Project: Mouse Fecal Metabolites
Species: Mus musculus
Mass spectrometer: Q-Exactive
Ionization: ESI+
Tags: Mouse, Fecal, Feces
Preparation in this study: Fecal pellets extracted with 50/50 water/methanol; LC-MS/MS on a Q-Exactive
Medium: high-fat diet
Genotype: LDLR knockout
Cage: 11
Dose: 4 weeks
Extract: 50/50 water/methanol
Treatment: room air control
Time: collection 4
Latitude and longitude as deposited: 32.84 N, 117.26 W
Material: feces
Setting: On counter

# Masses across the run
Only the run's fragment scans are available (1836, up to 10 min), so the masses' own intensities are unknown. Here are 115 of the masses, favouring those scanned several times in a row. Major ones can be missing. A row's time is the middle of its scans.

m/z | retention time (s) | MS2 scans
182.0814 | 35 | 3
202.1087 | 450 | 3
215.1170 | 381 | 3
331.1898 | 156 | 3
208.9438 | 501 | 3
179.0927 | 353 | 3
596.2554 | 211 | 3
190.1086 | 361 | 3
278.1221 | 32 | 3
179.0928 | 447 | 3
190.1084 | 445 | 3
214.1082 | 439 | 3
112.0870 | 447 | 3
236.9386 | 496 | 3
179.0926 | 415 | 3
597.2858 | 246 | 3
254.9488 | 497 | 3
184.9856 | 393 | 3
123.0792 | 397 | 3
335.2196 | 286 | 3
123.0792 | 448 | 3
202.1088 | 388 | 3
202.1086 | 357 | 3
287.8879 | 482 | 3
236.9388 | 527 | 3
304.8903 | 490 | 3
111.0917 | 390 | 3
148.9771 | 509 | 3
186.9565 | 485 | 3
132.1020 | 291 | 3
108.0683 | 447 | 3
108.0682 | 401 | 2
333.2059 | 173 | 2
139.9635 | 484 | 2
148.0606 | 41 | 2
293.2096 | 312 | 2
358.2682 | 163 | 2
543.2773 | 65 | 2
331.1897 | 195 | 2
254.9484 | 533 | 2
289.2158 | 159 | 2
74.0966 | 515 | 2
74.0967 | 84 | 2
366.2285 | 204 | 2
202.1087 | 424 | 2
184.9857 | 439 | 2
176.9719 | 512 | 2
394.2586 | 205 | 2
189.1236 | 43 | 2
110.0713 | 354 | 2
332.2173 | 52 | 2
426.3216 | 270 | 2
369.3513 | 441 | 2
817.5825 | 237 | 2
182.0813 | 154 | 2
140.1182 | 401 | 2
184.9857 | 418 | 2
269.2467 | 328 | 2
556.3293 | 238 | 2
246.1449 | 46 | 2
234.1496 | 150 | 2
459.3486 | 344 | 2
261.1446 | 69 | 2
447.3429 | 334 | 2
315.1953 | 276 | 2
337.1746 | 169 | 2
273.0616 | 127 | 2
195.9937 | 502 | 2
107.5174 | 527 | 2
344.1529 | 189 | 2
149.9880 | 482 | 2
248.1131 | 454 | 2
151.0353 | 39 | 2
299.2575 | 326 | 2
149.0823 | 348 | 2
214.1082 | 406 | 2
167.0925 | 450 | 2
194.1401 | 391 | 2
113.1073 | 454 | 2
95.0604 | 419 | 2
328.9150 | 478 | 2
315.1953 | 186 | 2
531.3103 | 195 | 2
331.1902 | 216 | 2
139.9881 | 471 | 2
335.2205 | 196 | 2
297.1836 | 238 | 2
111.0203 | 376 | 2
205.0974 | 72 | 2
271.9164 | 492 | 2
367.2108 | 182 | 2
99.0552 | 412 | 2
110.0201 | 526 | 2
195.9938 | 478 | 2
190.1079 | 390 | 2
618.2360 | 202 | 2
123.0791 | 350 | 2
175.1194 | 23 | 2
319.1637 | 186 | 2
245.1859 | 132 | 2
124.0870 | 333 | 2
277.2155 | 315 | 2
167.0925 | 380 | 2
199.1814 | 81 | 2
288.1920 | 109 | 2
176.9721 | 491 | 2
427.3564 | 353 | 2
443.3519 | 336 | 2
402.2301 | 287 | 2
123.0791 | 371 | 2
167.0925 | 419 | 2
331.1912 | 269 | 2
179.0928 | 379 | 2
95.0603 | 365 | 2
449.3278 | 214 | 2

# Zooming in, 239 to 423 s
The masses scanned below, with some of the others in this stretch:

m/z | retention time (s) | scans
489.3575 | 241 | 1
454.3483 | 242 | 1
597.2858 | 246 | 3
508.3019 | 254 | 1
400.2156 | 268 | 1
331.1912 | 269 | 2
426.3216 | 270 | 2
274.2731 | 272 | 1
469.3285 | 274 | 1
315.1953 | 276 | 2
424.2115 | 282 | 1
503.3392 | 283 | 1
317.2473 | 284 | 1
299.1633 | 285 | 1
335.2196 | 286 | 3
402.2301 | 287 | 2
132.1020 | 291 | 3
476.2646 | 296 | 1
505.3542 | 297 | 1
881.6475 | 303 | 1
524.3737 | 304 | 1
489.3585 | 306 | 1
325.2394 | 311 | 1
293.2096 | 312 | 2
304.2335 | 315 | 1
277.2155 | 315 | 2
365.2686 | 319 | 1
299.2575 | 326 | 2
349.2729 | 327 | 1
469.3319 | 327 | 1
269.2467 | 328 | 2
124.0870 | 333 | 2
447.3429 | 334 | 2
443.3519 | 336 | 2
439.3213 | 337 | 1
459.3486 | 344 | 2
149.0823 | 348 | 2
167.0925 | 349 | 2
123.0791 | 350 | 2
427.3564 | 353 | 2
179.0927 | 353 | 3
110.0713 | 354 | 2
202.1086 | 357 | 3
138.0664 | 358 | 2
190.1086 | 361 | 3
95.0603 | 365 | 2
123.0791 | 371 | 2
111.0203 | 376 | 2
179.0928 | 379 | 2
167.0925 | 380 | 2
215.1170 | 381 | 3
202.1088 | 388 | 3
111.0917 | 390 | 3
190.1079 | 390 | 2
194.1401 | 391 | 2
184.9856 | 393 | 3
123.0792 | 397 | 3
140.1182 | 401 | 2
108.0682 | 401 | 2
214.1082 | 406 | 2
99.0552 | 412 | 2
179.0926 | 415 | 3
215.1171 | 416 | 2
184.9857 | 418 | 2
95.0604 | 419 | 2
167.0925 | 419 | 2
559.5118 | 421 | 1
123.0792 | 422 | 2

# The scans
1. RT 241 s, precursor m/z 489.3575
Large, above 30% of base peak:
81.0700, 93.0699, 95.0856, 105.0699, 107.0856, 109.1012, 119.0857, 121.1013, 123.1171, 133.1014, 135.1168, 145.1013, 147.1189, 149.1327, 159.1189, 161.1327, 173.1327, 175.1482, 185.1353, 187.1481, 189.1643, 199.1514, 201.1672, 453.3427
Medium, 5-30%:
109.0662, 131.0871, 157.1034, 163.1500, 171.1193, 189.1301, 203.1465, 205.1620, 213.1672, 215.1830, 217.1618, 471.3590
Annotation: Ion formula C30H49O5+; adduct and structure open. Confidence 1.00.
Peak assignments: m/z 81.0700 C6H9+ | m/z 93.0699 C7H9+ | m/z 95.0856 C7H11+ | m/z 105.0699 C8H9+ | m/z 107.0856 C8H11+ | m/z 109.1012 C8H13+ | m/z 119.0857 C9H11+ | m/z 121.1013 C9H13+ | m/z 123.1171 C9H15+ | m/z 133.1014 C10H13+ | m/z 135.1168 C10H15+ | m/z 145.1013 C11H13+ | m/z 149.1327 C11H17+ | m/z 161.1327 C12H17+ | m/z 173.1327 C13H17+ | m/z 175.1482 C13H19+ | m/z 187.1481 C14H19+ | m/z 189.1643 C14H21+

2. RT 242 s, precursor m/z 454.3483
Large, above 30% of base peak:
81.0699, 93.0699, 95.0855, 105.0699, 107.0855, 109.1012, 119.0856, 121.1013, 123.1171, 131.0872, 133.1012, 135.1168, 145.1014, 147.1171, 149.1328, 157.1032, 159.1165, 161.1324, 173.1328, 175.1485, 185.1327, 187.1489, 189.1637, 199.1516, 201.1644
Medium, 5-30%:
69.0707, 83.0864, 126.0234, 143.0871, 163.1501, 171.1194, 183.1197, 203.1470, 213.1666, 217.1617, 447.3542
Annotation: Likely formula C26H44O5 ([M+NH4]+, ion C26H48NO5+). Confidence 0.90.
Peak assignments: m/z 69.0707 C5H9+ | m/z 81.0699 C6H9+ | m/z 83.0864 C6H11+ | m/z 93.0699 C7H9+ | m/z 95.0855 C7H11+ | m/z 105.0699 C8H9+ | m/z 107.0855 C8H11+ | m/z 109.1012 C8H13+ | m/z 119.0856 C9H11+ | m/z 121.1013 C9H13+ | m/z 123.1171 C9H15+ | m/z 133.1012 C10H13+ | m/z 135.1168 C10H15+ | m/z 145.1014 C11H13+ | m/z 147.1171 C11H15+ | m/z 149.1328 C11H17+ | m/z 159.1165 C12H15+ | m/z 161.1324 C12H17+ | m/z 173.1328 C13H17+ | m/z 175.1485 C13H19+ | m/z 185.1327 C14H17+ | m/z 187.1489 C14H19+ | m/z 189.1637 C14H21+ | m/z 201.1644 C15H21+

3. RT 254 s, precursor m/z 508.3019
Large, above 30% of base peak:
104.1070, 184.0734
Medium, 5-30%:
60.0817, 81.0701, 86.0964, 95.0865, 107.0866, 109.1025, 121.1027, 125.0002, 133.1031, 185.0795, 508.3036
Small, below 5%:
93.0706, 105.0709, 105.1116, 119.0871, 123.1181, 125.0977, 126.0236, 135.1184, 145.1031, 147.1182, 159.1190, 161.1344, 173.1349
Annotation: Ion formula C24H47NO8P+; adduct and structure open. Confidence 0.94.
Peak assignments: m/z 60.0817 C3H10N+ | m/z 81.0701 C6H9+ | m/z 86.0964 C5H12N+ | m/z 93.0706 C7H9+ | m/z 95.0865 C7H11+ | m/z 104.1070 C5H14NO+ | m/z 107.0866 C8H11+ | m/z 125.0002 C2H6O4P+ | m/z 184.0734 C5H15NO4P+ | m/z 508.3036 precursor

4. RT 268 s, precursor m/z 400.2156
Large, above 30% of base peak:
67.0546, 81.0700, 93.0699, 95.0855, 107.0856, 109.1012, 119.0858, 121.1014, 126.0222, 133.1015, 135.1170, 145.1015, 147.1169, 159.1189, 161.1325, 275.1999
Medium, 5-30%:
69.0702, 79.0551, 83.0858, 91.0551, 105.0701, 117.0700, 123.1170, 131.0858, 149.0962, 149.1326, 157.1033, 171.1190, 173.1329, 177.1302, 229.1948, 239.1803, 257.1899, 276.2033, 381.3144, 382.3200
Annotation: Best formula C20H33NO5S as [M+H]+; not identified further.
Peak assignments: m/z 67.0546 C5H7+ | m/z 69.0702 C5H9+ | m/z 79.0551 C6H7+ | m/z 81.0700 C6H9+ | m/z 83.0858 C6H11+ | m/z 91.0551 C7H7+ | m/z 93.0699 C7H9+ | m/z 95.0855 C7H11+ | m/z 105.0701 C8H9+ | m/z 107.0856 C8H11+ | m/z 109.1012 C8H13+ | m/z 117.0700 C9H9+ | m/z 119.0858 C9H11+ | m/z 121.1014 C9H13+ | m/z 123.1170 C9H15+ | m/z 126.0222 C2H8NO3S+ | m/z 131.0858 C10H11+ | m/z 133.1015 C10H13+ | m/z 135.1170 C10H15+ | m/z 145.1015 C11H13+ | m/z 147.1169 C11H15+ | m/z 149.0962 C10H13O+ | m/z 149.1326 C11H17+ | m/z 161.1325 C12H17+ | m/z 171.1190 C10H19S+ | m/z 173.1329 C13H17+ | m/z 177.1302 C9H21OS+ | m/z 229.1948 C17H25+ | m/z 239.1803 C18H23+ | m/z 257.1899 C18H25O+ | m/z 275.1999 C18H27O2+

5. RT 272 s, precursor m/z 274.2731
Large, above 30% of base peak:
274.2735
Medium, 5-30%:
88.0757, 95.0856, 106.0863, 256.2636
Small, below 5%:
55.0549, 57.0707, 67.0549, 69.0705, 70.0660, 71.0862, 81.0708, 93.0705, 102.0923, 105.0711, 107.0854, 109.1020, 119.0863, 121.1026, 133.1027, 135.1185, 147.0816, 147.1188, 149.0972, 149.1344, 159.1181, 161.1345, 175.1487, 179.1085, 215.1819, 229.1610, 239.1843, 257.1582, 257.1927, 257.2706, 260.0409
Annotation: Ion formula C16H36NO2+; adduct and structure open. Confidence 1.00.
Peak assignments: m/z 55.0549 C4H7+ | m/z 57.0707 C4H9+ | m/z 67.0549 C5H7+ | m/z 69.0705 C5H9+ | m/z 71.0862 C5H11+ | m/z 81.0708 C6H9+ | m/z 93.0705 C7H9+ | m/z 95.0856 C7H11+ | m/z 107.0854 C8H11+ | m/z 109.1020 C8H13+ | m/z 256.2636 C16H34NO+ (H2O lost) | m/z 274.2735 precursor

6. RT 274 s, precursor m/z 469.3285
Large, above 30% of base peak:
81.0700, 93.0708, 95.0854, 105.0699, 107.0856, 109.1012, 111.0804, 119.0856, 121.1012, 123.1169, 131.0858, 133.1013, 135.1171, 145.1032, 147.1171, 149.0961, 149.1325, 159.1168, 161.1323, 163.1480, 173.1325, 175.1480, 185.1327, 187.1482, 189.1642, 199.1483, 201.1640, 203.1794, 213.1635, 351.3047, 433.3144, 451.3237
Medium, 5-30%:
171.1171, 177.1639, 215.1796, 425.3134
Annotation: Ion formula C30H45O4+; adduct and structure open. Confidence 1.00. Likely class: Prenol lipids.
Peak assignments: m/z 81.0700 C6H9+ | m/z 93.0708 C7H9+ | m/z 95.0854 C7H11+ | m/z 105.0699 C8H9+ | m/z 107.0856 C8H11+ | m/z 109.1012 C8H13+ | m/z 111.0804 C7H11O+ | m/z 119.0856 C9H11+ | m/z 121.1012 C9H13+ | m/z 123.1169 C9H15+ | m/z 131.0858 C10H11+ | m/z 133.1013 C10H13+ | m/z 135.1171 C10H15+ | m/z 147.1171 C11H15+ | m/z 149.0961 C10H13O+ | m/z 149.1325 C11H17+ | m/z 159.1168 C12H15+ | m/z 161.1323 C12H17+ | m/z 163.1480 C12H19+ | m/z 171.1171 C13H15+ | m/z 173.1325 C13H17+ | m/z 175.1480 C13H19+ | m/z 177.1639 C13H21+ | m/z 185.1327 C14H17+ | m/z 187.1482 C14H19+ | m/z 189.1642 C14H21+ | m/z 199.1483 C15H19+ | m/z 201.1640 C15H21+ | m/z 203.1794 C15H23+ | m/z 213.1635 C16H21+ | m/z 215.1796 C16H23+ | m/z 351.3047 C26H39+ | m/z 451.3237 C30H43O3+ (H2O lost)

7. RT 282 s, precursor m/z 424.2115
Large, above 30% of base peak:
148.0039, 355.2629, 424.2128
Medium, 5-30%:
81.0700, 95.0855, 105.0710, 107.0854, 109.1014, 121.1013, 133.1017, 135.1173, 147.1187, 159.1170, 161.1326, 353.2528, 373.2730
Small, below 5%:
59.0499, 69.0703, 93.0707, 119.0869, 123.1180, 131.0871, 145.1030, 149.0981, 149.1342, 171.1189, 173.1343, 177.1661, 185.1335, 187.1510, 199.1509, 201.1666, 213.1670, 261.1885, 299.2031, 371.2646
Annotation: Likely formula C20H35NO5S ([M+Na]+, ion C20H35NNaO5S+). Confidence 0.91.
Peak assignments: m/z 81.0700 C6H9+ | m/z 93.0707 C7H9+ | m/z 95.0855 C7H11+ | m/z 105.0710 C8H9+ | m/z 107.0854 C8H11+ | m/z 109.1014 C8H13+ | m/z 121.1013 C9H13+ | m/z 123.1180 C9H15+ | m/z 133.1017 C10H13+ | m/z 135.1173 C10H15+ | m/z 159.1170 C12H15+ | m/z 161.1326 C12H17+ | m/z 187.1510 C11H23S+ | m/z 424.2128 precursor

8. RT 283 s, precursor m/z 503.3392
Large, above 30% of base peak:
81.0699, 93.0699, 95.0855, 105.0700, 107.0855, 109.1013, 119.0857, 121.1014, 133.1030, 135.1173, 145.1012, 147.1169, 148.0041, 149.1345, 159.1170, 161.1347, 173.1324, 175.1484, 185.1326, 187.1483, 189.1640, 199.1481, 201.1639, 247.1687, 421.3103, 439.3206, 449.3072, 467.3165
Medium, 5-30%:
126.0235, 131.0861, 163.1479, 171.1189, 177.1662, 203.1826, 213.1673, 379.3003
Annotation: Likely formula C30H46O6 ([M+H]+, ion C30H47O6+). Confidence 0.93.
Peak assignments: m/z 81.0699 C6H9+ | m/z 93.0699 C7H9+ | m/z 95.0855 C7H11+ | m/z 105.0700 C8H9+ | m/z 107.0855 C8H11+ | m/z 109.1013 C8H13+ | m/z 119.0857 C9H11+ | m/z 121.1014 C9H13+ | m/z 131.0861 C10H11+ | m/z 135.1173 C10H15+ | m/z 145.1012 C11H13+ | m/z 147.1169 C11H15+ | m/z 159.1170 C12H15+ | m/z 163.1479 C12H19+ | m/z 173.1324 C13H17+ | m/z 175.1484 C13H19+ | m/z 185.1326 C14H17+ | m/z 187.1483 C14H19+ | m/z 189.1640 C14H21+ | m/z 199.1481 C15H19+ | m/z 201.1639 C15H21+ | m/z 247.1687 C16H23O2+ | m/z 379.3003 C27H39O+ | m/z 421.3103 C29H41O2+ | m/z 439.3206 C29H43O3+ (CH2O2 + H2O lost) | m/z 449.3072 C30H41O3+ (3 H2O lost) | m/z 467.3165 C30H43O4+ (2 H2O lost)

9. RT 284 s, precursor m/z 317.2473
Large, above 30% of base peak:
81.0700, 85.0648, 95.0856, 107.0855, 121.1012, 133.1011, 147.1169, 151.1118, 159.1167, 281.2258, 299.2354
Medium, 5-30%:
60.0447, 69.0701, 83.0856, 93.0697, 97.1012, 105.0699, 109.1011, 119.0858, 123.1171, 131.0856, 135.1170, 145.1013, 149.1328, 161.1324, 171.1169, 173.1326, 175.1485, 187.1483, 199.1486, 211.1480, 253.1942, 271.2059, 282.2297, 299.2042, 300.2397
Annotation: Ion formula C21H33O2+; adduct and structure open. Confidence 1.00.
Peak assignments: m/z 69.0701 C5H9+ | m/z 81.0700 C6H9+ | m/z 83.0856 C6H11+ | m/z 85.0648 C5H9O+ | m/z 93.0697 C7H9+ | m/z 95.0856 C7H11+ | m/z 97.1012 C7H13+ | m/z 105.0699 C8H9+ | m/z 107.0855 C8H11+ | m/z 109.1011 C8H13+ | m/z 119.0858 C9H11+ | m/z 121.1012 C9H13+ | m/z 123.1171 C9H15+ | m/z 131.0856 C10H11+ | m/z 133.1011 C10H13+ | m/z 135.1170 C10H15+ | m/z 145.1013 C11H13+ | m/z 147.1169 C11H15+ | m/z 149.1328 C11H17+ | m/z 151.1118 C10H15O+ | m/z 159.1167 C12H15+ | m/z 161.1324 C12H17+ | m/z 171.1169 C13H15+ | m/z 173.1326 C13H17+ | m/z 175.1485 C13H19+ | m/z 187.1483 C14H19+ | m/z 199.1486 C15H19+ | m/z 253.1942 C19H25+ | m/z 271.2059 C19H27O+ (C2H6O lost) | m/z 281.2258 C21H29+ (2 H2O lost) | m/z 299.2354 C21H31O+ (H2O lost)

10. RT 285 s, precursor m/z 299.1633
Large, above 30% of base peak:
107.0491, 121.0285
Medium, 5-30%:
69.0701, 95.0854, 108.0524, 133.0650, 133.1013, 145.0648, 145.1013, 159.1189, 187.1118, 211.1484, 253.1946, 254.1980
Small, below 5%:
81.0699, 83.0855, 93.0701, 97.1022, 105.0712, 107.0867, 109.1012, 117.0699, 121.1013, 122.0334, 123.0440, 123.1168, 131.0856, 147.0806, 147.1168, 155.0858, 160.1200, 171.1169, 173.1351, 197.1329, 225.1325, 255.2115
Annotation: Likely formula C19H22O3 ([M+H]+, ion C19H23O3+). Confidence 0.74.
Candidates for C19H22O3 [M+H]+, with the chance of each: 1,7-bis(4-hydroxyphenyl)heptan-3-one, O=C(CCCCc1ccc(O)cc1)CCc1ccc(O)cc1 0.10 | none of these 0.90
Peak assignments: m/z 69.0701 C5H9+ | m/z 81.0699 C6H9+ | m/z 83.0855 C6H11+ | m/z 95.0854 C7H11+ | m/z 107.0491 C7H7O+ | m/z 109.1012 C8H13+ | m/z 117.0699 C9H9+ | m/z 121.0285 C7H5O2+ | m/z 133.0650 C9H9O+ | m/z 133.1013 C10H13+ | m/z 145.0648 C10H9O+ | m/z 145.1013 C11H13+ | m/z 147.1168 C11H15+ | m/z 155.0858 C12H11+ | m/z 187.1118 C13H15O+ | m/z 211.1484 C16H19+ (C3H4O3 lost)

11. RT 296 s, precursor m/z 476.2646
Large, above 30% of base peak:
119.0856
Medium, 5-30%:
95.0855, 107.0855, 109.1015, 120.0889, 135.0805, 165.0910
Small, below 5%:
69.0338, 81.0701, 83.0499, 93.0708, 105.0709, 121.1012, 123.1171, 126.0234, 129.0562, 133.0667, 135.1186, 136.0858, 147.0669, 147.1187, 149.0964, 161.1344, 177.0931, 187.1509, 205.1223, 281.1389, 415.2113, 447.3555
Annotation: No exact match. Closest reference: Eplerenone, COC(=O)C1C=C2CC(=O)CCC2(C)C23OC2CC2(C)C(CCC24CCC(=O)O4)C13 ([M+NH4]+ 432.2381), shifted by +44.0262 (+C2H4O). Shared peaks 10, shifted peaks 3. Likely C26H34O7, observed as [M+NH4]+. The link is tentative.
Peak assignments: m/z 69.0338 C4H5O+ | m/z 83.0499 C5H7O+ | m/z 105.0709 C8H9+ | m/z 107.0855 C8H11+ | m/z 119.0856 C9H11+ | m/z 135.0805 C9H11O+ | m/z 149.0964 C10H13O+ | m/z 281.1389 C15H21O5+ | m/z 415.2113 C24H31O6+ (C2H7NO lost)

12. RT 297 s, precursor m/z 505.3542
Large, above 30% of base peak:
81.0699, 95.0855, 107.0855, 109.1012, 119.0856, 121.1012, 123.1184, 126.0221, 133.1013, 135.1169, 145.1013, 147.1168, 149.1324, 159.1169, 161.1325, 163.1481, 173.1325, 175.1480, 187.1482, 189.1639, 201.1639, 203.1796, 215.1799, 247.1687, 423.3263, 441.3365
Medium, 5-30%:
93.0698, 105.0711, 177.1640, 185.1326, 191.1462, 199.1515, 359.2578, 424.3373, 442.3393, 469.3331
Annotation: Ion formula C30H49O6+; adduct and structure open. A better scan would help confirm this. Confidence 0.92.
Peak assignments: m/z 81.0699 C6H9+ | m/z 93.0698 C7H9+ | m/z 95.0855 C7H11+ | m/z 107.0855 C8H11+ | m/z 109.1012 C8H13+ | m/z 119.0856 C9H11+ | m/z 121.1012 C9H13+ | m/z 133.1013 C10H13+ | m/z 135.1169 C10H15+ | m/z 145.1013 C11H13+ | m/z 147.1168 C11H15+ | m/z 149.1324 C11H17+ | m/z 159.1169 C12H15+ | m/z 161.1325 C12H17+ | m/z 163.1481 C12H19+ | m/z 173.1325 C13H17+ | m/z 175.1480 C13H19+ | m/z 177.1640 C13H21+ | m/z 185.1326 C14H17+ | m/z 187.1482 C14H19+ | m/z 189.1639 C14H21+ | m/z 201.1639 C15H21+ | m/z 203.1796 C15H23+ | m/z 215.1799 C16H23+ | m/z 247.1687 C16H23O2+ | m/z 359.2578 C23H35O3+ | m/z 423.3263 C29H43O2+ | m/z 441.3365 C29H45O3+ (CH2O2 + H2O lost) | m/z 469.3331 C30H45O4+ (2 H2O lost)

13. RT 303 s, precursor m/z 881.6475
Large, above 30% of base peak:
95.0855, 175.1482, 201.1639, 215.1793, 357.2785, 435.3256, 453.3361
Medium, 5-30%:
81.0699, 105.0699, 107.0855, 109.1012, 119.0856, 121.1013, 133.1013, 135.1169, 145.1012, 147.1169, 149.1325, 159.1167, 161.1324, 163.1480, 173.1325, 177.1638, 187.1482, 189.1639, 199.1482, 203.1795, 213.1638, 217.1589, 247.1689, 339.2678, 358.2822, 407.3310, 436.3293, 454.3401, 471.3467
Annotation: Low-mass fragments fit 173.1325 C13H17+, 163.1480 C12H19+, 161.1324 C12H17+, 159.1167 C12H15+, 149.1325 C11H17+, 147.1169 C11H15+, 145.1012 C11H13+, 135.1169 C10H15+, 133.1013 C10H13+, 121.1013 C9H13+, 119.0856 C9H11+, 109.1012 C8H13+, 107.0855 C8H11+, 105.0699 C8H9+, 95.0855 C7H11+, 81.0699 C6H9+. No formula scored well. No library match.

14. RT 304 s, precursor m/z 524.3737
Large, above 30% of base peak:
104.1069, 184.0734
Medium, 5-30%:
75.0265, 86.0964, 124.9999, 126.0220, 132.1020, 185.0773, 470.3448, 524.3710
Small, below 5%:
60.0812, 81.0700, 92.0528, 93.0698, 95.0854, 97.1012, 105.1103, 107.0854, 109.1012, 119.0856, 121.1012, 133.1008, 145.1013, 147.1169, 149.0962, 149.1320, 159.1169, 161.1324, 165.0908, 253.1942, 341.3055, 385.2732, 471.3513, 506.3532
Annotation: LPC 18:0, C26H54NO7P, [M+H]+; lysophosphatidylcholine by its class-specific fragments.
Peak assignments: m/z 60.0812 C3H10N+ | m/z 86.0964 C5H12N+ | m/z 95.0854 C7H11+ | m/z 104.1069 C5H14NO+ | m/z 109.1012 C8H13+ | m/z 124.9999 C2H6O4P+ | m/z 132.1020 C6H14NO2+ | m/z 184.0734 C5H15NO4P+ | m/z 524.3710 precursor

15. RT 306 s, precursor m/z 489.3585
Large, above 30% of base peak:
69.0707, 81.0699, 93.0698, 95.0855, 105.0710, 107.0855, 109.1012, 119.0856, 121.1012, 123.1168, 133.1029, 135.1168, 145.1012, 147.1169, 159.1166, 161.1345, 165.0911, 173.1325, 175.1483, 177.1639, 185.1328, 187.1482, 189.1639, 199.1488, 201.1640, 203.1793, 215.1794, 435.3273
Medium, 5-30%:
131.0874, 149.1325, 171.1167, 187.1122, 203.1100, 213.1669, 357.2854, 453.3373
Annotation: Ion formula C30H49O5+; adduct and structure open. Confidence 1.00. Likely class: Prenol lipids.
Peak assignments: m/z 69.0707 C5H9+ | m/z 81.0699 C6H9+ | m/z 93.0698 C7H9+ | m/z 95.0855 C7H11+ | m/z 105.0710 C8H9+ | m/z 107.0855 C8H11+ | m/z 109.1012 C8H13+ | m/z 119.0856 C9H11+ | m/z 121.1012 C9H13+ | m/z 123.1168 C9H15+ | m/z 135.1168 C10H15+ | m/z 145.1012 C11H13+ | m/z 147.1169 C11H15+ | m/z 149.1325 C11H17+ | m/z 159.1166 C12H15+ | m/z 165.0911 C10H13O2+ | m/z 171.1167 C13H15+ | m/z 173.1325 C13H17+ | m/z 175.1483 C13H19+ | m/z 177.1639 C13H21+ | m/z 185.1328 C14H17+ | m/z 187.1122 C13H15O+ | m/z 187.1482 C14H19+ | m/z 189.1639 C14H21+ | m/z 199.1488 C15H19+ | m/z 201.1640 C15H21+ | m/z 203.1793 C15H23+ | m/z 215.1794 C16H23+ | m/z 435.3273 C30H43O2+ (3 H2O lost) | m/z 453.3373 C30H45O3+ (2 H2O lost)

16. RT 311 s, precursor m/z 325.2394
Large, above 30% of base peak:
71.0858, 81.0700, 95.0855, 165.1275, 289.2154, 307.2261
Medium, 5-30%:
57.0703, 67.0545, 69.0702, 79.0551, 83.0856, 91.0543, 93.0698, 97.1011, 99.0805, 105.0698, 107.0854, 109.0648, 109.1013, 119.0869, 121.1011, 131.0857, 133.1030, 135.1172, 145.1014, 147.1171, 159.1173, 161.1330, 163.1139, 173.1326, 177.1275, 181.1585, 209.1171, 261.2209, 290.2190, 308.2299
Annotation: Likely formula C19H32O4 ([M+H]+, ion C19H33O4+). Confidence 0.93.
Peak assignments: m/z 57.0703 C4H9+ | m/z 67.0545 C5H7+ | m/z 69.0702 C5H9+ | m/z 71.0858 C5H11+ | m/z 79.0551 C6H7+ | m/z 81.0700 C6H9+ | m/z 83.0856 C6H11+ | m/z 91.0543 C7H7+ | m/z 93.0698 C7H9+ | m/z 95.0855 C7H11+ | m/z 97.1011 C7H13+ | m/z 99.0805 C6H11O+ | m/z 105.0698 C8H9+ | m/z 107.0854 C8H11+ | m/z 109.0648 C7H9O+ | m/z 109.1013 C8H13+ | m/z 121.1011 C9H13+ | m/z 131.0857 C10H11+ | m/z 135.1172 C10H15+ | m/z 145.1014 C11H13+ | m/z 147.1171 C11H15+ | m/z 159.1173 C12H15+ | m/z 161.1330 C12H17+ | m/z 165.1275 C11H17O+ | m/z 173.1326 C13H17+ | m/z 177.1275 C12H17O+ | m/z 181.1585 C12H21O+ | m/z 209.1171 C12H17O3+ | m/z 261.2209 C18H29O+ (CH2O2 + H2O lost) | m/z 289.2154 C19H29O2+ (2 H2O lost) | m/z 307.2261 C19H31O3+ (H2O lost)

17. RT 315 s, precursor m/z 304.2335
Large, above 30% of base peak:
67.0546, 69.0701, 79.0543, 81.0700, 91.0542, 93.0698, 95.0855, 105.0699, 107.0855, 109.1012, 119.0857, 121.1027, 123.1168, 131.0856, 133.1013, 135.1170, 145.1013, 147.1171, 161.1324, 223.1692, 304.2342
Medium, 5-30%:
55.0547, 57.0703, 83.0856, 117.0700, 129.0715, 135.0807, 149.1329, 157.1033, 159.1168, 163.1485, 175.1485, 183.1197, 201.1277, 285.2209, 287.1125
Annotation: Low-mass fragments fit 95.0855 C7H11+, 93.0698 C7H9+, 91.0542 C7H7+, 83.0856 C6H11+, 81.0700 C6H9+, 79.0543 C6H7+, 69.0701 C5H9+, 67.0546 C5H7+, 57.0703 C4H9+, 55.0547 C4H7+. No formula scored well. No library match.

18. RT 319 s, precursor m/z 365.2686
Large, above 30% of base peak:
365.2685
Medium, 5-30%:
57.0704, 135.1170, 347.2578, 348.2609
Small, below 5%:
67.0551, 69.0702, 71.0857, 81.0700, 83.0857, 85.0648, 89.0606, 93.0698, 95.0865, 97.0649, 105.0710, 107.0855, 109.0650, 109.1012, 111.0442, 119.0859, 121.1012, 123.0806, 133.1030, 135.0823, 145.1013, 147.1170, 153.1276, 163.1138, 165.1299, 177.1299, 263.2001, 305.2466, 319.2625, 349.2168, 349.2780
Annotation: Ion formula C22H37O4+; adduct and structure open. Confidence 0.99.
Peak assignments: m/z 57.0704 C4H9+ | m/z 67.0551 C5H7+ | m/z 69.0702 C5H9+ | m/z 71.0857 C5H11+ | m/z 81.0700 C6H9+ | m/z 83.0857 C6H11+ | m/z 85.0648 C5H9O+ | m/z 93.0698 C7H9+ | m/z 95.0865 C7H11+ | m/z 97.0649 C6H9O+ | m/z 105.0710 C8H9+ | m/z 107.0855 C8H11+ | m/z 109.0650 C7H9O+ | m/z 109.1012 C8H13+ | m/z 111.0442 C6H7O2+ | m/z 119.0859 C9H11+ | m/z 121.1012 C9H13+ | m/z 123.0806 C8H11O+ | m/z 135.1170 C10H15+ | m/z 145.1013 C11H13+ | m/z 147.1170 C11H15+ | m/z 153.1276 C10H17O+ | m/z 263.2001 C17H27O2+ | m/z 305.2466 C20H33O2+ (C2H4O2 lost) | m/z 319.2625 C21H35O2+ (CH2O2 lost) | m/z 347.2578 C22H35O3+ (H2O lost) | m/z 365.2685 precursor

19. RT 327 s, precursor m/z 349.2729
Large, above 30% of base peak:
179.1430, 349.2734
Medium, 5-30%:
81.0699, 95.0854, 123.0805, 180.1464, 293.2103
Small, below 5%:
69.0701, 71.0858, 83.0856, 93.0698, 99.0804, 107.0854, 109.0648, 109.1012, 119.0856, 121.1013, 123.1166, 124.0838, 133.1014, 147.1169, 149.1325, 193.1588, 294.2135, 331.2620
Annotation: Tentative composition C22H37O3+. Confidence 0.77.
Candidates for C22H36O3 [M+H]+, with the chance of each: CCCC=Cc1oc(CCCCCCCCCCC(=O)O)c(C)c1C 0.09 | 12,15-Epoxy-13,14-dimethyleicosa-10,12,14-trienoic acid, CCCCCc1oc(C=CCCCCCCCCC(=O)O)c(C)c1C 0.07 | none of these 0.84
Peak assignments: m/z 69.0701 C5H9+ | m/z 71.0858 C5H11+ | m/z 81.0699 C6H9+ | m/z 95.0854 C7H11+ | m/z 107.0854 C8H11+ | m/z 109.0648 C7H9O+ | m/z 121.1013 C9H13+ | m/z 123.0805 C8H11O+ | m/z 179.1430 C12H19O+ | m/z 293.2103 C18H29O3+ (C4H8 lost) | m/z 331.2620 C22H35O2+ (H2O lost) | m/z 349.2734 precursor

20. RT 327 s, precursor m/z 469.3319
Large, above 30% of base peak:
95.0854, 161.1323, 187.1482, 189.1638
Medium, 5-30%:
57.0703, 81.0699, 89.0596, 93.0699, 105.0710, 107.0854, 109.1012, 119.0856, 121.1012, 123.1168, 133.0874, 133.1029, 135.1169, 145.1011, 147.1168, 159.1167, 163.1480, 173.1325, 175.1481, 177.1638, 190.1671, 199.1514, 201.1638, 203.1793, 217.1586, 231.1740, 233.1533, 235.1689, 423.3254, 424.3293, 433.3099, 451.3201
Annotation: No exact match. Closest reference: 3-Hydroxy-11-ursen-28,13-olide, CC1CCC23CCC4(C)C5(C)CCC6C(C)(C)C(O)CCC6(C)C5C=CC4(OC2=O)C3C1C ([M+H-H2O]+ 437.3414), shifted by +31.9898 (+O2). (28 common, 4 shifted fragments) That gives C30H45O4+. The scaffold is a hypothesis.
Peak assignments: m/z 81.0699 C6H9+ | m/z 93.0699 C7H9+ | m/z 95.0854 C7H11+ | m/z 105.0710 C8H9+ | m/z 107.0854 C8H11+ | m/z 109.1012 C8H13+ | m/z 119.0856 C9H11+ | m/z 121.1012 C9H13+ | m/z 123.1168 C9H15+ | m/z 135.1169 C10H15+ | m/z 145.1011 C11H13+ | m/z 147.1168 C11H15+ | m/z 159.1167 C12H15+ | m/z 161.1323 C12H17+ | m/z 163.1480 C12H19+ | m/z 173.1325 C13H17+ | m/z 175.1481 C13H19+ | m/z 177.1638 C13H21+ | m/z 187.1482 C14H19+ | m/z 189.1638 C14H21+ | m/z 201.1638 C15H21+ | m/z 203.1793 C15H23+ | m/z 233.1533 C15H21O2+ | m/z 235.1689 C15H23O2+ | m/z 423.3254 C29H43O2+ (CH2O2 lost)

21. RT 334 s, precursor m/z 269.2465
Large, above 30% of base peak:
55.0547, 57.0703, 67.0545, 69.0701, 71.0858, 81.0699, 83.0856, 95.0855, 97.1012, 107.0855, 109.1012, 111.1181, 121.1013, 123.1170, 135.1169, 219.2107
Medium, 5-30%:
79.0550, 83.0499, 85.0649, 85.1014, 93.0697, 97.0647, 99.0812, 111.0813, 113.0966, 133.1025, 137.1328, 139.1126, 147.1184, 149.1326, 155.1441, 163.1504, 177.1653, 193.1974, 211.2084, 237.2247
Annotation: Tentative: FA 16:1 methyl ester (C17H32O2, [M+H]+).
Peak assignments: m/z 81.0699 C6H9+ | m/z 83.0499 C5H7O+ | m/z 83.0856 C6H11+ | m/z 85.1014 C6H13+ | m/z 93.0697 C7H9+ | m/z 95.0855 C7H11+ | m/z 97.0647 C6H9O+ | m/z 97.1012 C7H13+ | m/z 99.0812 C6H11O+ | m/z 107.0855 C8H11+ | m/z 109.1012 C8H13+ | m/z 111.0813 C7H11O+ | m/z 121.1013 C9H13+ | m/z 123.1170 C9H15+ | m/z 135.1169 C10H15+ | m/z 137.1328 C10H17+ | m/z 139.1126 C9H15O+ | m/z 219.2107 C16H27+

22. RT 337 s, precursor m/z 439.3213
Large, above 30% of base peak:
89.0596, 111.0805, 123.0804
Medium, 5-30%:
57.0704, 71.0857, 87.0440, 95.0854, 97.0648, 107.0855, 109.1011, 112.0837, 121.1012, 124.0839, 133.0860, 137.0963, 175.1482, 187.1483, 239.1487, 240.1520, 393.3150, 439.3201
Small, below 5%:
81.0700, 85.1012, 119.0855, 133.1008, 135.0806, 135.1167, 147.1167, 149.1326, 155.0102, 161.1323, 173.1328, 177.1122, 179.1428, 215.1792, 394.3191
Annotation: Precursor loses CH2O2 to 393.3150. Low-mass fragments fit 121.1012 C9H13+, 109.1011 C8H13+, 107.0855 C8H11+, 95.0854 C7H11+, 89.0596 C4H9O2+, 87.0440 C4H7O2+, 71.0857 C5H11+, 57.0704 C4H9+. No formula scored well. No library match.

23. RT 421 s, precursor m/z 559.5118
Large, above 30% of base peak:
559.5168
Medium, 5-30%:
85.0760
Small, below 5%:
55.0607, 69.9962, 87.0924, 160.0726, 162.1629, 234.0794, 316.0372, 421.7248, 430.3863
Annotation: Low-mass fragments fit 87.0924 C4H11N2+, 85.0760 C4H9N2+. No formula scored well. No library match.

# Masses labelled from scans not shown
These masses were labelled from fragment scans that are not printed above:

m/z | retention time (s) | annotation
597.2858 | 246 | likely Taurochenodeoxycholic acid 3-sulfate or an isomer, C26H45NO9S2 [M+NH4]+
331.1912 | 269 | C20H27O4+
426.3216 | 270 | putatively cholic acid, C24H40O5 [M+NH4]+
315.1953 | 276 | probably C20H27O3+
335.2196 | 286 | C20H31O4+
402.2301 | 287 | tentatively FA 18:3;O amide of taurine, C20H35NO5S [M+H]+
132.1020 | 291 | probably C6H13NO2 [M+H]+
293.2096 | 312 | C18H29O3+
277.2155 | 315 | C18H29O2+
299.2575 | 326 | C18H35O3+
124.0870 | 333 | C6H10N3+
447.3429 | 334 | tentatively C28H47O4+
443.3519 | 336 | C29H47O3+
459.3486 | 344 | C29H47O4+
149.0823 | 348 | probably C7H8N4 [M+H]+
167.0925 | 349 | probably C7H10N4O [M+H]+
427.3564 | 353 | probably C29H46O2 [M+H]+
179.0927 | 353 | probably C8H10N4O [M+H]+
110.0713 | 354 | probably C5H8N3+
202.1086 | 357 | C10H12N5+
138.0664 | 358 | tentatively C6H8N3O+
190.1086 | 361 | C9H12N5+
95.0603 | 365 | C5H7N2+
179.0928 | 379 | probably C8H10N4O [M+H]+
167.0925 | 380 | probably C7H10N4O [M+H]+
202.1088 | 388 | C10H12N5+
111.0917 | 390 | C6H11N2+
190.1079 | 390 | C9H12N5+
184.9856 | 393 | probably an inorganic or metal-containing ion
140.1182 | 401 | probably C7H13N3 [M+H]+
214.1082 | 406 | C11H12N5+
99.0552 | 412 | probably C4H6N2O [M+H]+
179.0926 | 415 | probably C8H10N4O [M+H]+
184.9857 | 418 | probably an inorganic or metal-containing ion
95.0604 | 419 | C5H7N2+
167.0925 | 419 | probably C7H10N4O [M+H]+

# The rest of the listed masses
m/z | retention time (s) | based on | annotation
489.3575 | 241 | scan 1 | C30H49O5+
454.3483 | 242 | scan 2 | probably C26H44O5 [M+NH4]+
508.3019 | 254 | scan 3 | C24H47NO8P+
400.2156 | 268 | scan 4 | probably C20H33NO5S [M+H]+
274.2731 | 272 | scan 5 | C16H36NO2+
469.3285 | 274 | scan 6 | C30H45O4+
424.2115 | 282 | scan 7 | probably C20H35NO5S [M+Na]+
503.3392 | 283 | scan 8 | probably C30H46O6 [M+H]+
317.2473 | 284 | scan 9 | C21H33O2+
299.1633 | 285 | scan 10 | probably C19H22O3 [M+H]+
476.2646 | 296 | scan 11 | probably C26H34O7 [M+NH4]+
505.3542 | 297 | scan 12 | probably C30H49O6+
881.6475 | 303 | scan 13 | unlabelled
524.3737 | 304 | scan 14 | LPC 18:0, C26H54NO7P [M+H]+
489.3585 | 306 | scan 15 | C30H49O5+
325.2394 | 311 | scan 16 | probably C19H32O4 [M+H]+
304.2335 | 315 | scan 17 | unlabelled
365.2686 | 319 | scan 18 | C22H37O4+
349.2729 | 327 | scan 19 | tentatively C22H37O3+
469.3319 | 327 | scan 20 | C30H45O4+
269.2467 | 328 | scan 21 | tentatively FA 16:1 methyl ester or an isomer, C17H32O2 [M+H]+
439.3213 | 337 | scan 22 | unlabelled
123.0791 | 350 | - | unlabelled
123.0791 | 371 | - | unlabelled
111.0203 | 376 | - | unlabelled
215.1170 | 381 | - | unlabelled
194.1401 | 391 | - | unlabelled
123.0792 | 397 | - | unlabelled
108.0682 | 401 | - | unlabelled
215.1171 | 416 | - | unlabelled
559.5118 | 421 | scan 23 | unlabelled
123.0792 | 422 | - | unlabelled